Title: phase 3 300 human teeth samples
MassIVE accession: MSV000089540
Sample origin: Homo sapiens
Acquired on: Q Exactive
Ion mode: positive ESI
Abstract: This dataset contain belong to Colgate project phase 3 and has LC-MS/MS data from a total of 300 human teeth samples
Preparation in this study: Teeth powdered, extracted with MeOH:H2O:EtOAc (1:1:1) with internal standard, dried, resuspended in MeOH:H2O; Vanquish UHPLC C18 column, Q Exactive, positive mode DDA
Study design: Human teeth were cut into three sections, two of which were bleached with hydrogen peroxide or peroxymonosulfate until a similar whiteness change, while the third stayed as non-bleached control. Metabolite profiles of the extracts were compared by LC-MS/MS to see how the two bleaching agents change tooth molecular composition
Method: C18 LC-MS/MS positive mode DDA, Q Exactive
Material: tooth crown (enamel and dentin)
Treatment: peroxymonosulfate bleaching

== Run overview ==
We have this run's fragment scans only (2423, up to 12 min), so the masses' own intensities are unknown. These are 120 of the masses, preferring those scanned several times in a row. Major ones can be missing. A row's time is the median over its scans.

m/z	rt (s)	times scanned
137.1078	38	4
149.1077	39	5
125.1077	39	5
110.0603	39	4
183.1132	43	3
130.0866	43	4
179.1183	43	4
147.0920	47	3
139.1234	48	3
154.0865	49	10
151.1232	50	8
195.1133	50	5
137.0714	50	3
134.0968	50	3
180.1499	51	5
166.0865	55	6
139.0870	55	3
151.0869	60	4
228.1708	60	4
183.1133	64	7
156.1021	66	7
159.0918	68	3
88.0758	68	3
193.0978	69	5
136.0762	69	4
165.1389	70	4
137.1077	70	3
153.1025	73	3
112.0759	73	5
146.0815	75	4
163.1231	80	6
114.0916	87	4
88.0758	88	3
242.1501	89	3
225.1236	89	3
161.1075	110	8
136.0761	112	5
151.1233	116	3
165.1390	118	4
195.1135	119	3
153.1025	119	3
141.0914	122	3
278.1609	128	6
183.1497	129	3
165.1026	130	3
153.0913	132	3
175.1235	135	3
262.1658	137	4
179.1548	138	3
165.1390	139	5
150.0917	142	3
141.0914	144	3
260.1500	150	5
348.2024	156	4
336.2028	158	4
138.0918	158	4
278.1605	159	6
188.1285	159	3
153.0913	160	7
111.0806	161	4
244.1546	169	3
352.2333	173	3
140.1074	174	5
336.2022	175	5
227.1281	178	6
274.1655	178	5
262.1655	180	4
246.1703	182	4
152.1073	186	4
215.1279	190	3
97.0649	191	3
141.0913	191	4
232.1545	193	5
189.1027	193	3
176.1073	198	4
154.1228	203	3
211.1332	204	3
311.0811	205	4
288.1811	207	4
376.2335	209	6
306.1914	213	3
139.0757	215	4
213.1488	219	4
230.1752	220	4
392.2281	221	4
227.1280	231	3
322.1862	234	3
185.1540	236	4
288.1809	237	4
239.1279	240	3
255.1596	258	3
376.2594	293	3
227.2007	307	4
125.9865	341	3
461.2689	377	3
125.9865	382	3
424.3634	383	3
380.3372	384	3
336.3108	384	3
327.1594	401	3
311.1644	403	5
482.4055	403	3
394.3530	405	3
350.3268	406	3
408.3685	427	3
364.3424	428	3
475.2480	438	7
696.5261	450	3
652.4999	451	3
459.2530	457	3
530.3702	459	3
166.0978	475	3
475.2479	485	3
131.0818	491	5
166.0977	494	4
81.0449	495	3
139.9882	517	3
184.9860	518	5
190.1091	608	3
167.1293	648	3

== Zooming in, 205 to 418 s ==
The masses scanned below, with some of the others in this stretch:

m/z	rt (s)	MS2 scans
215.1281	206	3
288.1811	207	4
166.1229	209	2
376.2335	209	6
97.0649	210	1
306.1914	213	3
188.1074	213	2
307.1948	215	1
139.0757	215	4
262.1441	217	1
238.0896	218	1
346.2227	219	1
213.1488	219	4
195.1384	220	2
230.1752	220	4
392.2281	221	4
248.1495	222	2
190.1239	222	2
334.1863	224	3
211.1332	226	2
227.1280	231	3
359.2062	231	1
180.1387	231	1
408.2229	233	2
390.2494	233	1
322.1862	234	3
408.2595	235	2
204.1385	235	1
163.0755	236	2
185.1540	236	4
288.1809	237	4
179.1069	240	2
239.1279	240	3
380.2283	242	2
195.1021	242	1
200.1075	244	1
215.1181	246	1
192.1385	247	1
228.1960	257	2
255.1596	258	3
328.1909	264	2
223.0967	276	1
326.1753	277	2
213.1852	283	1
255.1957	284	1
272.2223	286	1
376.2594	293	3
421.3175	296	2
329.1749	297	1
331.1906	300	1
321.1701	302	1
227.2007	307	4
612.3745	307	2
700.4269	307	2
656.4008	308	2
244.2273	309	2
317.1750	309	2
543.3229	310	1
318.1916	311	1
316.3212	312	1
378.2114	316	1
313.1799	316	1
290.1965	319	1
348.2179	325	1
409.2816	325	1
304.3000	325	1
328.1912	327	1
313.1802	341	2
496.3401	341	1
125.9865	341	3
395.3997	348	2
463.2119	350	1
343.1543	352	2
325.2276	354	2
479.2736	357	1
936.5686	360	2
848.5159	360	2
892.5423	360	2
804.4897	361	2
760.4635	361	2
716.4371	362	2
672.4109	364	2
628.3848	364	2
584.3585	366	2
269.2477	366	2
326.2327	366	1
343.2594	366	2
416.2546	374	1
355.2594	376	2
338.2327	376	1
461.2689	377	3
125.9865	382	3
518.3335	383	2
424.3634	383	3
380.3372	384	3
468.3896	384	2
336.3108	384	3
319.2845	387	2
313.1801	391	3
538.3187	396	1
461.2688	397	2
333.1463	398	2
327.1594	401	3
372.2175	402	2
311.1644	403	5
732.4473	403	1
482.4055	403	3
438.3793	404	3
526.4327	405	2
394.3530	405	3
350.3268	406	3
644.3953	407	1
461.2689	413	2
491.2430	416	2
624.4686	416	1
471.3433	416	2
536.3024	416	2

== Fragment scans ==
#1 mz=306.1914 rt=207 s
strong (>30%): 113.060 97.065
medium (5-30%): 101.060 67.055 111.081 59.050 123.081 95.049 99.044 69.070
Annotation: Likely formula C14H24O6 ([M+NH4]+, ion C14H28NO6+). Confidence 0.96.
Fragment ions: 123.081 C8H11O+; 113.060 C6H9O2+ loss of C8H19NO4; 111.081 C7H11O+ loss of C7H17NO5; 101.060 C5H9O2+; 99.044 C5H7O2+; 97.065 C6H9O+; 95.049 C6H7O+; 69.070 C5H9+; 67.055 C5H7+; 59.050 C3H7O+

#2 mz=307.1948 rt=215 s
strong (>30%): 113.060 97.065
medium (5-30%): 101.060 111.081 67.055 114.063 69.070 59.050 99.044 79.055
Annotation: Fragments with one fitting formula: 101.060 C5H9O2+, 99.044 C5H7O2+, 97.065 C6H9O+, 79.055 C6H7+, 69.070 C5H9+, 67.055 C5H7+, 59.050 C3H7O+. Formula candidates: C15H31O4S+, score 0.17.

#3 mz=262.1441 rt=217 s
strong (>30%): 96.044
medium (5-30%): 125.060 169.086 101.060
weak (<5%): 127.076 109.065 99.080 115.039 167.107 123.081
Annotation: The ion is C15H20NO3+. Confidence 1.00.
Fragment ions: 169.086 C9H13O3+ loss of C6H7N; 127.076 C7H11O2+ loss of C8H9NO; 125.060 C7H9O2+ loss of C8H11NO; 109.065 C7H9O+ loss of C8H11NO2; 101.060 C5H9O2+ loss of C10H11NO; 96.044 C5H6NO+ loss of C10H14O2

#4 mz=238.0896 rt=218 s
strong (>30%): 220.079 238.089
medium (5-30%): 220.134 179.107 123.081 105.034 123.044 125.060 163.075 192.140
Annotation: The ion is C12H16NO2S+. Confidence 0.96.
Fragment ions: 238.089 precursor; 220.079 C12H14NOS+ loss of H2O; 179.107 C11H15O2+ loss of CHNS; 163.075 C10H11O2+ loss of C2H5NS; 125.060 C7H9O2+ loss of C5H7NS; 123.081 C8H11O+ loss of C4H5NOS; 123.044 C7H7O2+ loss of C5H9NS; 105.034 C7H5O+ loss of C5H11NOS

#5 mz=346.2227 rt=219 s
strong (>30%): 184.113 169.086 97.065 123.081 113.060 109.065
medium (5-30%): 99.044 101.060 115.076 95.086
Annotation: Ion formula probably C17H32NO6+. Confidence 0.90.
Fragment ions: 184.113 C13H14N+; 169.086 C9H13O3+ loss of C8H19NO3; 123.081 C8H11O+; 115.076 C6H11O2+; 113.060 C6H9O2+; 109.065 C7H9O+; 101.060 C5H9O2+; 99.044 C5H7O2+; 97.065 C6H9O+; 95.086 C7H11+

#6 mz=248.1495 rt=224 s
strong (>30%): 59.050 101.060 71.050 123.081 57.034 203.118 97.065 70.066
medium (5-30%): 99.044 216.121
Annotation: The ion is C11H22NO5+. Confidence 1.00.
Fragment ions: 123.081 C8H11O+; 101.060 C5H9O2+ loss of C6H13NO3; 99.044 C5H7O2+ loss of C6H15NO3; 97.065 C6H9O+ loss of C5H13NO4; 71.050 C4H7O+ loss of C7H15NO4; 59.050 C3H7O+ loss of C8H15NO4; 57.034 C3H5O+ loss of C8H17NO4

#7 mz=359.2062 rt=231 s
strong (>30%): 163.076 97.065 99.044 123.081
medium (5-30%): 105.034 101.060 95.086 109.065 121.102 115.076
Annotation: The ion is C18H31O7+. Confidence 0.90.
Fragment ions: 163.076 C10H11O2+; 123.081 C8H11O+; 121.102 C9H13+; 115.076 C6H11O2+; 109.065 C7H9O+; 105.034 C7H5O+; 101.060 C5H9O2+; 99.044 C5H7O2+; 97.065 C6H9O+; 95.086 C7H11+

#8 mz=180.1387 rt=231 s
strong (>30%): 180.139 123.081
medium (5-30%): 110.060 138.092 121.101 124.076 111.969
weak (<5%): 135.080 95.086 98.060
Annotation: The ion is C11H18NO+. Confidence 1.00.
Fragment ions: 180.139 precursor; 138.092 C8H12NO+ loss of C3H6; 135.080 C9H11O+ loss of C2H7N; 124.076 C7H10NO+ loss of C4H8; 123.081 C8H11O+ loss of C3H7N; 121.101 C9H13+ loss of C2H5NO; 110.060 C6H8NO+ loss of C5H10; 98.060 C5H8NO+ loss of C6H10; 95.086 C7H11+ loss of C4H7NO

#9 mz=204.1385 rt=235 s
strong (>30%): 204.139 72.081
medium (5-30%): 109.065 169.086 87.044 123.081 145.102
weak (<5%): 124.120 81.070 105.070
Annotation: The ion is C13H18NO+. Confidence 0.99.
Fragment ions: 204.139 precursor; 145.102 C11H13+ loss of C2H5NO; 123.081 C8H11O+ loss of C5H7N; 109.065 C7H9O+ loss of C6H9N; 105.070 C8H9+ loss of C5H9NO; 81.070 C6H9+ loss of C7H9NO; 72.081 C4H10N+ loss of C9H8O

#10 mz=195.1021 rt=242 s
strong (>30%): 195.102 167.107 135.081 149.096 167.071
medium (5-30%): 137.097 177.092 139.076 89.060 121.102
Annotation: Likely formula C11H14O3 ([M+H]+, ion C11H15O3+). Confidence 0.82.
Fragment ions: 195.102 precursor; 177.092 C11H13O2+ loss of H2O; 167.107 C10H15O2+ loss of CO; 167.071 C9H11O3+ loss of C2H4; 149.096 C10H13O+ loss of CH2O2; 139.076 C8H11O2+ loss of C3H4O; 137.097 C9H13O+ loss of C2H2O2; 135.081 C9H11O+ loss of C2H4O2; 121.102 C9H13+ loss of C2H2O3

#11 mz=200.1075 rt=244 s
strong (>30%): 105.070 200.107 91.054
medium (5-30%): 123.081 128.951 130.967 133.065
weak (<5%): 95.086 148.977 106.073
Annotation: The ion is C13H14NO+. Confidence 0.98.
Fragment ions: 200.107 precursor; 133.065 C9H9O+ loss of C4H5N; 123.081 C8H11O+ loss of C5H3N; 105.070 C8H9+ loss of C5H5NO; 95.086 C7H11+ loss of C6H3NO; 91.054 C7H7+ loss of C6H7NO

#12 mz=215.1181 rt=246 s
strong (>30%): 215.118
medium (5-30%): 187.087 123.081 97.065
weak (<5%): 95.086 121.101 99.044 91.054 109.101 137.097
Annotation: Likely formula C13H14N2O ([M+H]+, ion C13H15N2O+). Confidence 0.73.
Fragment ions: 215.118 precursor; 187.087 C11H11N2O+ loss of C2H4; 137.097 C9H13O+ loss of C4H2N2; 123.081 C8H11O+ loss of C5H4N2; 121.101 C9H13+ loss of C4H2N2O; 97.065 C6H9O+ loss of C7H6N2; 95.086 C7H11+ loss of C6H4N2O; 91.054 C7H7+ loss of C6H8N2O

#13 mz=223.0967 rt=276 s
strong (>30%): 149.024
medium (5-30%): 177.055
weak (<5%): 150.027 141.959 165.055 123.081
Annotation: Diethyl phthalate, CCOC(=O)c1ccccc1C(=O)OCC; C12H14O4, [M+H]+. No standard was run. Confidence 0.92.
Fragment ions: 177.055 C10H9O3+ loss of C2H6O; 149.024 C8H5O3+ loss of C4H10O
Ranked candidates for C12H14O4 [M+H]+: Diethyl phthalate, CCOC(=O)c1ccccc1C(=O)OCC 0.92; none of these 0.08

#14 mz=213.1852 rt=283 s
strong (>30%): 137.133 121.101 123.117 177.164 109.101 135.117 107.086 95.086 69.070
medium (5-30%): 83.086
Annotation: Likely formula C13H24O2 ([M+H]+, ion C13H25O2+). Confidence 0.98.
Fragment ions: 177.164 C13H21+ loss of 2 H2O; 137.133 C10H17+ loss of C3H8O2; 135.117 C10H15+; 123.117 C9H15+ loss of C4H10O2; 109.101 C8H13+ loss of C5H12O2; 107.086 C8H11+; 95.086 C7H11+ loss of C6H14O2; 83.086 C6H11+ loss of C7H14O2; 69.070 C5H9+ loss of C8H16O2

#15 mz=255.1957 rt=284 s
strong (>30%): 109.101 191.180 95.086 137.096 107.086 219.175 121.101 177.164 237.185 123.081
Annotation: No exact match. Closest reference: 7-methylidene-10-oxo-4-propan-2-ylundec-5-enoic acid, C=C(C=CC(CCC(=O)O)C(C)C)CCC(C)=O ([M+H]+ 253.1798), shifted by +2.0157 (+H2). Likely C15H26O3, observed as [M+H]+. The link is tentative.
Fragment ions: 237.185 C15H25O2+ loss of H2O; 219.175 C15H23O+ loss of 2 H2O; 191.180 C14H23+ loss of CH2O2 + H2O; 177.164 C13H21+ loss of C2H6O3; 137.096 C9H13O+ loss of C6H14O2; 123.081 C8H11O+ loss of C7H16O2; 121.101 C9H13+ loss of C6H14O3; 109.101 C8H13+ loss of C7H14O3; 107.086 C8H11+ loss of C7H16O3; 95.086 C7H11+ loss of C8H16O3

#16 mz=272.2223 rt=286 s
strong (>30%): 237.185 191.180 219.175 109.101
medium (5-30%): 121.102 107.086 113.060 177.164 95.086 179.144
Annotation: Appears at about the same time as scan 15, and the two masses fit one molecule, C15H26O3, as [M+H]+ there and [M+NH4]+ here. The ion is then C15H30NO3+.
Fragment ions: 237.185 C15H25O2+ loss of H2O + NH3; 219.175 C15H23O+ loss of 2 H2O + NH3; 191.180 C14H23+; 179.144 C12H19O+; 177.164 C13H21+; 121.102 C9H13+; 113.060 C6H9O2+ loss of C9H21NO; 109.101 C8H13+ loss of C7H17NO3; 107.086 C8H11+; 95.086 C7H11+ loss of C8H19NO3

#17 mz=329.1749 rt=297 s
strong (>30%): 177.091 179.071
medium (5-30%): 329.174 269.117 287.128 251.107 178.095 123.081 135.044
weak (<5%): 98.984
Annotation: Likely formula C20H24O4 ([M+H]+, ion C20H25O4+). Confidence 0.85.
Fragment ions: 329.174 precursor; 287.128 C17H19O4+ loss of C3H6; 269.117 C17H17O3+ loss of C3H8O; 251.107 C17H15O2+; 179.071 C10H11O3+ loss of C10H14O; 177.091 C11H13O2+ loss of C9H12O2; 135.044 C8H7O2+ loss of C12H18O2; 123.081 C8H11O+

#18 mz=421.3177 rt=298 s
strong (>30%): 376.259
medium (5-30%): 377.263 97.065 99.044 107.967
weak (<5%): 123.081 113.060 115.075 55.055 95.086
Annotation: Neutral losses: C2H7N to 376.259. Fragments with one fitting formula: 99.044 C5H7O2+, 97.065 C6H9O+. Formula candidates: C23H41N4O3+, score 0.41.

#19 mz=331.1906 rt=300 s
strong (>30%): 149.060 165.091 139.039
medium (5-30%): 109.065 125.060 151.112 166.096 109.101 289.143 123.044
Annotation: The ion is C20H27O4+. Confidence 0.95.
Fragment ions: 289.143 C17H21O4+ loss of C3H6; 165.091 C10H13O2+ loss of C10H14O2; 151.112 C10H15O+ loss of C10H12O3; 149.060 C9H9O2+ loss of C11H18O2; 139.039 C7H7O3+ loss of C13H20O; 125.060 C7H9O2+; 123.044 C7H7O2+; 109.101 C8H13+; 109.065 C7H9O+

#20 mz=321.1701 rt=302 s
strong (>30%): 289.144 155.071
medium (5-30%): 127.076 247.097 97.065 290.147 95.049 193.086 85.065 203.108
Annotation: Likely formula C18H24O5 ([M+H]+, ion C18H25O5+). Confidence 0.93.
Fragment ions: 289.144 C17H21O4+ loss of CH4O; 247.097 C14H15O4+ loss of C4H10O; 203.108 C13H15O2+ loss of C5H10O3; 193.086 C11H13O3+ loss of C7H12O2; 155.071 C8H11O3+ loss of C10H14O2; 127.076 C7H11O2+ loss of C11H14O3; 97.065 C6H9O+; 95.049 C6H7O+; 85.065 C5H9O+

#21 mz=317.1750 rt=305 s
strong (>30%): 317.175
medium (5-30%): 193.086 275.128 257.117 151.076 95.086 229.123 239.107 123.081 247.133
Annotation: Likely formula C19H24O4 ([M+H]+, ion C19H25O4+). Confidence 0.96.
Fragment ions: 317.175 precursor; 275.128 C16H19O4+ loss of C3H6; 257.117 C16H17O3+ loss of C3H8O; 247.133 C15H19O3+ loss of C4H6O; 239.107 C16H15O2+; 229.123 C15H17O2+ loss of C4H8O2; 193.086 C11H13O3+ loss of C8H12O; 151.076 C9H11O2+ loss of C10H14O2; 123.081 C8H11O+ loss of C11H14O3; 95.086 C7H11+

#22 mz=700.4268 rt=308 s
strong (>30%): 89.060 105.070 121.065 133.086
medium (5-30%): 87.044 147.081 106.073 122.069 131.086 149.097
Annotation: Likely formula C36H58O12 ([M+NH4]+, ion C36H62NO12+). Confidence 0.95.
Fragment ions: 149.097 C10H13O+; 147.081 C10H11O+; 133.086 C6H13O3+; 131.086 C10H11+; 121.065 C8H9O+; 105.070 C8H9+; 89.060 C4H9O2+; 87.044 C4H7O2+

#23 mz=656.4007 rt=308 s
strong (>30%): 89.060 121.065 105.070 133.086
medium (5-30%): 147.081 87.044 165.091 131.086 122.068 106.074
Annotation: Likely formula C34H54O11 ([M+NH4]+, ion C34H58NO11+). Confidence 0.96.
Fragment ions: 165.091 C10H13O2+; 147.081 C10H11O+; 133.086 C6H13O3+; 131.086 C10H11+; 121.065 C8H9O+; 105.070 C8H9+; 89.060 C4H9O2+; 87.044 C4H7O2+
Ranked candidates for C34H54O11 [M+NH4]+: CC(c1ccccc1)c1ccc(OCCOCCOCCOCCOCCOCCOCCOCCOCCOCCO)cc1 (in silico) 0.08; CC(c1ccccc1)c1ccccc1OCCOCCOCCOCCOCCOCCOCCOCCOCCOCCO (in silico) 0.03; none of these 0.89

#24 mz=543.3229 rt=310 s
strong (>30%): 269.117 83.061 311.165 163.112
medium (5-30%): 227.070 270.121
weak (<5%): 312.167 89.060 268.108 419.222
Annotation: Fragments with one fitting formula: 163.112 C11H15O+, 83.061 C4H7N2+.

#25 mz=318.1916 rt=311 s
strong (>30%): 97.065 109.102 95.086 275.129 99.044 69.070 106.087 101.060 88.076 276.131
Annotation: The ion is C15H28NO6+. Confidence 0.97.
Fragment ions: 109.102 C8H13+; 101.060 C5H9O2+; 99.044 C5H7O2+; 97.065 C6H9O+; 95.086 C7H11+; 69.070 C5H9+

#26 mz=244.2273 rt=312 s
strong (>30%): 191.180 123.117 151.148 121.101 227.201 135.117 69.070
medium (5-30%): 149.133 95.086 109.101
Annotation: The ion is C14H30NO2+. Confidence 1.00.
Fragment ions: 227.201 C14H27O2+ loss of NH3; 191.180 C14H23+ loss of 2 H2O + NH3; 151.148 C11H19+; 149.133 C11H17+; 123.117 C9H15+; 121.101 C9H13+; 109.101 C8H13+; 95.086 C7H11+; 69.070 C5H9+ loss of C9H21NO2

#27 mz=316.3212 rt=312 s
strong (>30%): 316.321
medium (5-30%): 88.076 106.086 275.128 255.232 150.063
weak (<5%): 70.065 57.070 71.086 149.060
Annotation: The ion is C19H42NO2+. Confidence 1.00.
Fragment ions: 316.321 precursor; 71.086 C5H11+; 57.070 C4H9+

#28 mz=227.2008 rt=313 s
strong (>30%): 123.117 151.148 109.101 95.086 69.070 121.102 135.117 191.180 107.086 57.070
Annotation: The ion is C14H27O2+. Confidence 1.00.
Fragment ions: 191.180 C14H23+ loss of 2 H2O; 151.148 C11H19+ loss of C3H8O2; 123.117 C9H15+ loss of C5H12O2; 121.102 C9H13+; 109.101 C8H13+ loss of C6H14O2; 107.086 C8H11+; 95.086 C7H11+ loss of C7H16O2; 69.070 C5H9+ loss of C9H18O2; 57.070 C4H9+ loss of C10H18O2

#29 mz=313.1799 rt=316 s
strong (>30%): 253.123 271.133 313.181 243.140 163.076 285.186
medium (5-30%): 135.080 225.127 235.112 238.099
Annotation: Likely formula C20H24O3 ([M+H]+, ion C20H25O3+). Confidence 0.94.
Fragment ions: 313.181 precursor; 285.186 C19H25O2+ loss of CO; 271.133 C17H19O3+ loss of C3H6; 253.123 C17H17O2+ loss of C3H8O; 238.099 C16H14O2+•; 235.112 C17H15O+; 163.076 C10H11O2+ loss of C10H14O; 135.080 C9H11O+ loss of C11H14O2

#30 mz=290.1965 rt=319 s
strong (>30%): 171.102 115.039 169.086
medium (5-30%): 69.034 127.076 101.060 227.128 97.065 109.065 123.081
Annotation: Likely formula C14H24O5 ([M+NH4]+, ion C14H28NO5+). Confidence 0.98.
Fragment ions: 227.128 C12H19O4+; 171.102 C9H15O3+ loss of C5H13NO2; 127.076 C7H11O2+ loss of C7H17NO3; 123.081 C8H11O+; 115.039 C5H7O3+ loss of C9H21NO2; 109.065 C7H9O+; 101.060 C5H9O2+ loss of C9H19NO3; 97.065 C6H9O+ loss of C8H19NO4; 69.034 C4H5O+

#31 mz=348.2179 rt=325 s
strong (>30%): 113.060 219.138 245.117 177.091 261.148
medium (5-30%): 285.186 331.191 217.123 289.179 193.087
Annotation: Likely formula C20H26O4 ([M+NH4]+, ion C20H30NO4+). Confidence 0.98.
Fragment ions: 331.191 C20H27O4+ loss of NH3; 289.179 C18H25O3+ loss of C2H5NO; 285.186 C19H25O2+ loss of CH5NO2; 261.148 C16H21O3+ loss of C4H9NO; 245.117 C15H17O3+ loss of C5H13NO; 219.138 C14H19O2+ loss of C6H11NO2; 217.123 C14H17O2+ loss of C6H13NO2; 193.087 C11H13O3+ loss of C9H17NO; 177.091 C11H13O2+ loss of C9H17NO2; 113.060 C6H9O2+

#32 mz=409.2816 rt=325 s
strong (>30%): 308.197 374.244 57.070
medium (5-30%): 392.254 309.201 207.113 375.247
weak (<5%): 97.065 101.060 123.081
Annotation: Ion formula probably C21H37N4O4+. Confidence 0.57.
Fragment ions: 392.254 C21H34N3O4+ loss of NH3; 374.244 C21H32N3O3+ loss of H2O + NH3; 308.197 C16H26N3O3+ loss of C5H11NO; 207.113 C11H15N2O2+; 101.060 C5H9O2+; 97.065 C6H9O+; 57.070 C4H9+

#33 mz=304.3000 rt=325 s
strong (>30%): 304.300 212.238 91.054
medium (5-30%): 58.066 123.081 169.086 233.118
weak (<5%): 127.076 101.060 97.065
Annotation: The ion is C21H38N+. Confidence 1.00.
Fragment ions: 304.300 precursor; 212.238 C14H30N+ loss of C7H8; 91.054 C7H7+; 58.066 C3H8N+

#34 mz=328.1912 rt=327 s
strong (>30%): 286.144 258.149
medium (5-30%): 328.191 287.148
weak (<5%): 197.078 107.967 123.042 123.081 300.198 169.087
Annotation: The ion is C20H26NO3+. Confidence 0.96.
Fragment ions: 328.191 precursor; 286.144 C17H20NO3+ loss of C3H6; 258.149 C16H20NO2+ loss of C4H6O

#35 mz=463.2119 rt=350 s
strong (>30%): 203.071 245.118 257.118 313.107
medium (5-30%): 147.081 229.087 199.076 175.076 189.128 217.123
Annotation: Formula candidates: C28H31O6+, score 0.81. Assuming C28H31O6+: fragment formulas: 313.107 C18H17O5+, 257.118 C16H17O3+, 245.118 C15H17O3+, 229.087 C14H13O3+, 217.123 C14H17O2+, 203.071 C12H11O3+, 199.076 C13H11O2+, 189.128 C13H17O+, 175.076 C11H11O2+, 147.081 C10H11O+.

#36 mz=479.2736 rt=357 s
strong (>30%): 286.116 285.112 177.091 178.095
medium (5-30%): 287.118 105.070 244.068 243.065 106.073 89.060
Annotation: Fragments with one fitting formula: 105.070 C8H9+, 89.060 C4H9O2+.

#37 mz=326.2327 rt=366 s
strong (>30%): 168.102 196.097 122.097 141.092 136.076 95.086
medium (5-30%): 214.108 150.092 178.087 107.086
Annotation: The ion is C18H32NO4+. Confidence 1.00.
Fragment ions: 214.108 C10H16NO4+ loss of C8H16; 196.097 C10H14NO3+ loss of C8H18O; 178.087 C10H12NO2+; 168.102 C9H14NO2+ loss of C9H18O2; 150.092 C9H12NO+ loss of C9H20O3; 141.092 C8H13O2+ loss of C10H19NO2; 136.076 C8H10NO+ loss of C10H22O3; 122.097 C8H12N+; 107.086 C8H11+; 95.086 C7H11+

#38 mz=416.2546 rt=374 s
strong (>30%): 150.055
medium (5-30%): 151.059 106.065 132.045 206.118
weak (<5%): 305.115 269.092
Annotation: Likely formula C23H30N2O4 ([M+NH4]+, ion C23H34N3O4+). Confidence 0.97.
Fragment ions: 206.118 C12H16NO2+; 150.055 C8H8NO2+; 132.045 C8H6NO+; 106.065 C7H8N+
Ranked candidates for C23H30N2O4 [M+NH4]+: CC(C)COC(=O)Nc1ccc(Cc2ccc(NC(=O)OCC(C)C)cc2)cc1 0.10; CC(C)(C)OC(=O)Nc1ccc(Cc2ccc(NC(=O)OC(C)(C)C)cc2)cc1 0.09; CCC(C)OC(=O)Nc1ccc(Cc2ccc(NC(=O)OC(C)CC)cc2)cc1 0.06; CCCCOC(=O)Nc1ccc(Cc2ccc(NC(=O)OCCCC)cc2)cc1 0.05; CC(C)(C)OC(=O)c1cc(Cc2ccc(N)c(C(=O)OC(C)(C)C)c2)ccc1N 0.03; none of these 0.67

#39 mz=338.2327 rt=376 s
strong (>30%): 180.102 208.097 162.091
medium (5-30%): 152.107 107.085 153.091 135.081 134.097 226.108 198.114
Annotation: The ion is C19H32NO4+. Confidence 1.00.
Fragment ions: 226.108 C11H16NO4+ loss of C8H16; 208.097 C11H14NO3+ loss of C8H18O; 198.114 C10H16NO3+ loss of C9H16O; 180.102 C10H14NO2+ loss of C9H18O2; 162.091 C10H12NO+ loss of C9H20O3; 153.091 C9H13O2+ loss of C10H19NO2; 152.107 C9H14NO+ loss of C10H18O3; 135.081 C9H11O+; 134.097 C9H12N+; 107.085 C8H11+

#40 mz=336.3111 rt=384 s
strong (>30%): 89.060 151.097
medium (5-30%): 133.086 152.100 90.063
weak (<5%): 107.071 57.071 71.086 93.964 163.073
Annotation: [M+NH4]+ of C18H38O4; probably Triethylene Glycol Monododecyl Ether, CCCCCCCCCCCCOCCOCCOCCO or a near isomer. Confidence 0.78. Likely class: Organooxygen compounds.
Fragment ions: 151.097 C6H15O4+ loss of C12H27N

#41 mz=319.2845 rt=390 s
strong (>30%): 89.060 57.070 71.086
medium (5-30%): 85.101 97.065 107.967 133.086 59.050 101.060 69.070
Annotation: Elutes with scan 40, and together they fit one molecule, C18H38O4, as [M+NH4]+ there and [M+H]+ here. That would make the ion C18H39O4+.
Fragment ions: 101.060 C5H9O2+; 97.065 C6H9O+; 85.101 C6H13+; 71.086 C5H11+; 69.070 C5H9+; 59.050 C3H7O+; 57.070 C4H9+
Ranked candidates for C18H38O4 [M+H]+: Triethylene Glycol Monododecyl Ether, CCCCCCCCCCCCOCCOCCOCCO 0.21; none of these 0.79

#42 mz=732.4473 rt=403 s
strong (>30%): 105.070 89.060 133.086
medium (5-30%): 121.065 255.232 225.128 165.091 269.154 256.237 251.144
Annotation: Fragments with one fitting formula: 133.086 C6H13O3+, 121.065 C8H9O+, 105.070 C8H9+, 89.060 C4H9O2+. Often a marker: 133.086 (polyethylene glycol unit), 89.060 (polyethylene glycol unit); isomers are possible.

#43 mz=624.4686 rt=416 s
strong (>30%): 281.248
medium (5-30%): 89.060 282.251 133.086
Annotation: Likely formula C32H62O10 ([M+NH4]+, ion C32H66NO10+). Confidence 0.99.
Fragment ions: 281.248 C18H33O2+; 133.086 C6H13O3+; 89.060 C4H9O2+
Ranked candidates for C32H62O10 [M+NH4]+: CCCCCCC=CCCCCCCCC(=O)OCCOCCOCCOCCOCCOCCOCCOCCO (in silico) 0.18; none of these 0.82

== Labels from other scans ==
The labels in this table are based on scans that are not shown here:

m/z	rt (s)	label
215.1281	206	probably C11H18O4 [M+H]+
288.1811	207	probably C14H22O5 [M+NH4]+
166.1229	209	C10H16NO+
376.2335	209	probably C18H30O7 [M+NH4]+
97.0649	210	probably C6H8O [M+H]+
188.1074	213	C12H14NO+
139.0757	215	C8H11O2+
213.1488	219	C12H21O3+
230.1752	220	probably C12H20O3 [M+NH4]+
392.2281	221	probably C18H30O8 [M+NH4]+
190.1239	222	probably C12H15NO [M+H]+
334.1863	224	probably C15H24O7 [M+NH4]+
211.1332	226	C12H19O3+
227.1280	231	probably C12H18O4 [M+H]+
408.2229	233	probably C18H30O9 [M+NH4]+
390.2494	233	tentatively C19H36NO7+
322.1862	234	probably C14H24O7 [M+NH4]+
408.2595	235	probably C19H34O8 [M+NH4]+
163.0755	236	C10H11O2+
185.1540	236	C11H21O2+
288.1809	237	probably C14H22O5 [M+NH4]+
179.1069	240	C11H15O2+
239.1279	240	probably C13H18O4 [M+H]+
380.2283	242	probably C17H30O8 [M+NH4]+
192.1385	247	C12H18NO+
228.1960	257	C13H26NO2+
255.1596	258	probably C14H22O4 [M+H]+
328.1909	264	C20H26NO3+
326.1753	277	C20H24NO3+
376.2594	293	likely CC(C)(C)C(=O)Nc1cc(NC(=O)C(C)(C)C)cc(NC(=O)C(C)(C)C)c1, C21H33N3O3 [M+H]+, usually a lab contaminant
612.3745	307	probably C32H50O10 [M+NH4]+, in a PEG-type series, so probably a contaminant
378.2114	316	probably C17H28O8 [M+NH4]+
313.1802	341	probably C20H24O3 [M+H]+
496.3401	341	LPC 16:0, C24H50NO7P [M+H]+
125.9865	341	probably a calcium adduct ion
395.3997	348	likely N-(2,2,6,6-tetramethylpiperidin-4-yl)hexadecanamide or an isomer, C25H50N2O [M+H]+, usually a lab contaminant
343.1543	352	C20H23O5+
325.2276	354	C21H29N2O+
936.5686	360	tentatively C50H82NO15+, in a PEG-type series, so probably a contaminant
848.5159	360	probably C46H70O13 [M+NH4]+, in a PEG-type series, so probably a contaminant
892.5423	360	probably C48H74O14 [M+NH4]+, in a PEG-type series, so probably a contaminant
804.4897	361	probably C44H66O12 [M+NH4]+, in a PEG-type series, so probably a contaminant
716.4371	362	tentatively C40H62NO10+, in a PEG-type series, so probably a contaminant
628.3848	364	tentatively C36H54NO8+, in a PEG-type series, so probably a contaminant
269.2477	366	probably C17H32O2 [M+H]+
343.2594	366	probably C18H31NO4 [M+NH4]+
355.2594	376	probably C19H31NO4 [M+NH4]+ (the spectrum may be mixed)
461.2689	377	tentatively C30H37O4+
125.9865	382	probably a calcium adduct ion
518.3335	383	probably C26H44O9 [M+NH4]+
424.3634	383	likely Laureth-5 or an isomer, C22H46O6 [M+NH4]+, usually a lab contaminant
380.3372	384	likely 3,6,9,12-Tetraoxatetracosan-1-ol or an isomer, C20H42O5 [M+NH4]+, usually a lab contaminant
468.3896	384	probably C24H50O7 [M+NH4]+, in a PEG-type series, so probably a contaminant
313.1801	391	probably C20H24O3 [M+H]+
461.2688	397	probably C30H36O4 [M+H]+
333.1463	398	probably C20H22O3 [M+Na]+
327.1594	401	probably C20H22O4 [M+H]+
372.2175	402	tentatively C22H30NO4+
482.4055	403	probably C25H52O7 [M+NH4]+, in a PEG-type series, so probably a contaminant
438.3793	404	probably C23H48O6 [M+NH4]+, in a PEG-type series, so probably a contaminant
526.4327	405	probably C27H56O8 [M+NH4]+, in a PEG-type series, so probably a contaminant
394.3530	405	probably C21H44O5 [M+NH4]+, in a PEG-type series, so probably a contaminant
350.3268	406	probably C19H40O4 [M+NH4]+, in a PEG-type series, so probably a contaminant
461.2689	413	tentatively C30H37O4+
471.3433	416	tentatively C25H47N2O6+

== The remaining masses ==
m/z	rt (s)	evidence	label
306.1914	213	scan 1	probably C14H24O6 [M+NH4]+
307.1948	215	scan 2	unassigned
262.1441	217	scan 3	C15H20NO3+
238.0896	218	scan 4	C12H16NO2S+
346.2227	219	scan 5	tentatively C17H32NO6+
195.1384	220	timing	probably [M+H-H2O]+ of the molecule that gives 230.1752 (C12H20O3)
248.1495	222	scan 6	C11H22NO5+
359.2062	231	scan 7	C18H31O7+
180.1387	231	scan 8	C11H18NO+
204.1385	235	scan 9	C13H18NO+
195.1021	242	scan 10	probably C11H14O3 [M+H]+
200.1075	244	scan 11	C13H14NO+
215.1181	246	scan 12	probably C13H14N2O [M+H]+
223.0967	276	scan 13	Diethyl phthalate, C12H14O4 [M+H]+, usually a lab contaminant
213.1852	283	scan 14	probably C13H24O2 [M+H]+
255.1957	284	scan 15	probably C15H26O3 [M+H]+
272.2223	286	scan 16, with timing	probably [M+NH4]+ of the molecule that gives 255.1957 (C15H26O3)
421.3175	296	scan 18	unassigned
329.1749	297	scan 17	probably C20H24O4 [M+H]+
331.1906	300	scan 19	C20H27O4+
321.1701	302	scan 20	probably C18H24O5 [M+H]+
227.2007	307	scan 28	C14H27O2+
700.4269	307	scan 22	probably C36H58O12 [M+NH4]+, in a PEG-type series, so probably a contaminant
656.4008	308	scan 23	probably C34H54O11 [M+NH4]+, in a PEG-type series, so probably a contaminant
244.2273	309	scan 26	C14H30NO2+
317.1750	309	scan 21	probably C19H24O4 [M+H]+
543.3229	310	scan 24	unassigned
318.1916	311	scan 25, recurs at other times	C15H28NO6+ (perhaps background, or a peak's tail)
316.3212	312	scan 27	C19H42NO2+
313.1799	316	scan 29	probably C20H24O3 [M+H]+
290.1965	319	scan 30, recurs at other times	probably C14H24O5 [M+NH4]+ (perhaps background, or a peak's tail)
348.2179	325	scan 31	probably C20H26O4 [M+NH4]+
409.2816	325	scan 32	tentatively C21H37N4O4+
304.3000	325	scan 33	C21H38N+
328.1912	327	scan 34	C20H26NO3+
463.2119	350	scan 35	unassigned
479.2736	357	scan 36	unassigned
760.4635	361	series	likely an ethoxylated polymer, one of a series 44.026 Da apart in neutral mass
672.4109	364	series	likely an ethoxylated polymer, one of a series 44.026 Da apart in neutral mass
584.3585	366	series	likely an ethoxylated polymer, one of a series 44.026 Da apart in neutral mass
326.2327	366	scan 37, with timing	probably [M+H]+ of the molecule that gives 343.2594 (C18H31NO4)
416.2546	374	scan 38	probably C23H30N2O4 [M+NH4]+
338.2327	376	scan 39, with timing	probably [M+H]+ of the molecule that gives 355.2594 (C19H31NO4)
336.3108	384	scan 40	likely Triethylene Glycol Monododecyl Ether or an isomer, C18H38O4 [M+NH4]+, usually a lab contaminant
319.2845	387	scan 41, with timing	probably [M+H]+ of the molecule that gives 336.3108 (likely Triethylene Glycol Monododecyl Ether or an isomer), usually a lab contaminant
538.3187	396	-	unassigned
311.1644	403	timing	probably [M+H]+ of the molecule that gives 333.1463 (C20H22O3)
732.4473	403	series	likely an ethoxylated polymer, one of a series 44.026 Da apart in neutral mass
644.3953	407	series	likely an ethoxylated polymer, one of a series 44.026 Da apart in neutral mass
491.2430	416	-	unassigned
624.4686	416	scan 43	probably C32H62O10 [M+NH4]+
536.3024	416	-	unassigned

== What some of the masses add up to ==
- At 220 s, 2 masses probably come from one molecule, C12H20O3: 230.1752 [M+NH4]+ and 195.1384 [M+H-H2O]+.
- At 284 s, 2 masses probably come from one molecule, C15H26O3: 255.1957 [M+H]+ and 272.2223 [M+NH4]+.
- At 366 s, 2 masses probably come from one molecule, C18H31NO4: 343.2594 [M+NH4]+ and 326.2327 [M+H]+.
- At 376 s, 2 masses probably come from one molecule, C19H31NO4: 355.2594 [M+NH4]+ and 338.2327 [M+H]+.
- At 384 s, 2 masses probably come from one molecule, likely Triethylene Glycol Monododecyl Ether or an isomer (C18H38O4), usually a lab contaminant: 336.3108 [M+NH4]+ and 319.2845 [M+H]+.
- At 398 s, 2 masses probably come from one molecule, C20H22O3: 333.1463 [M+Na]+ and 311.1644 [M+H]+.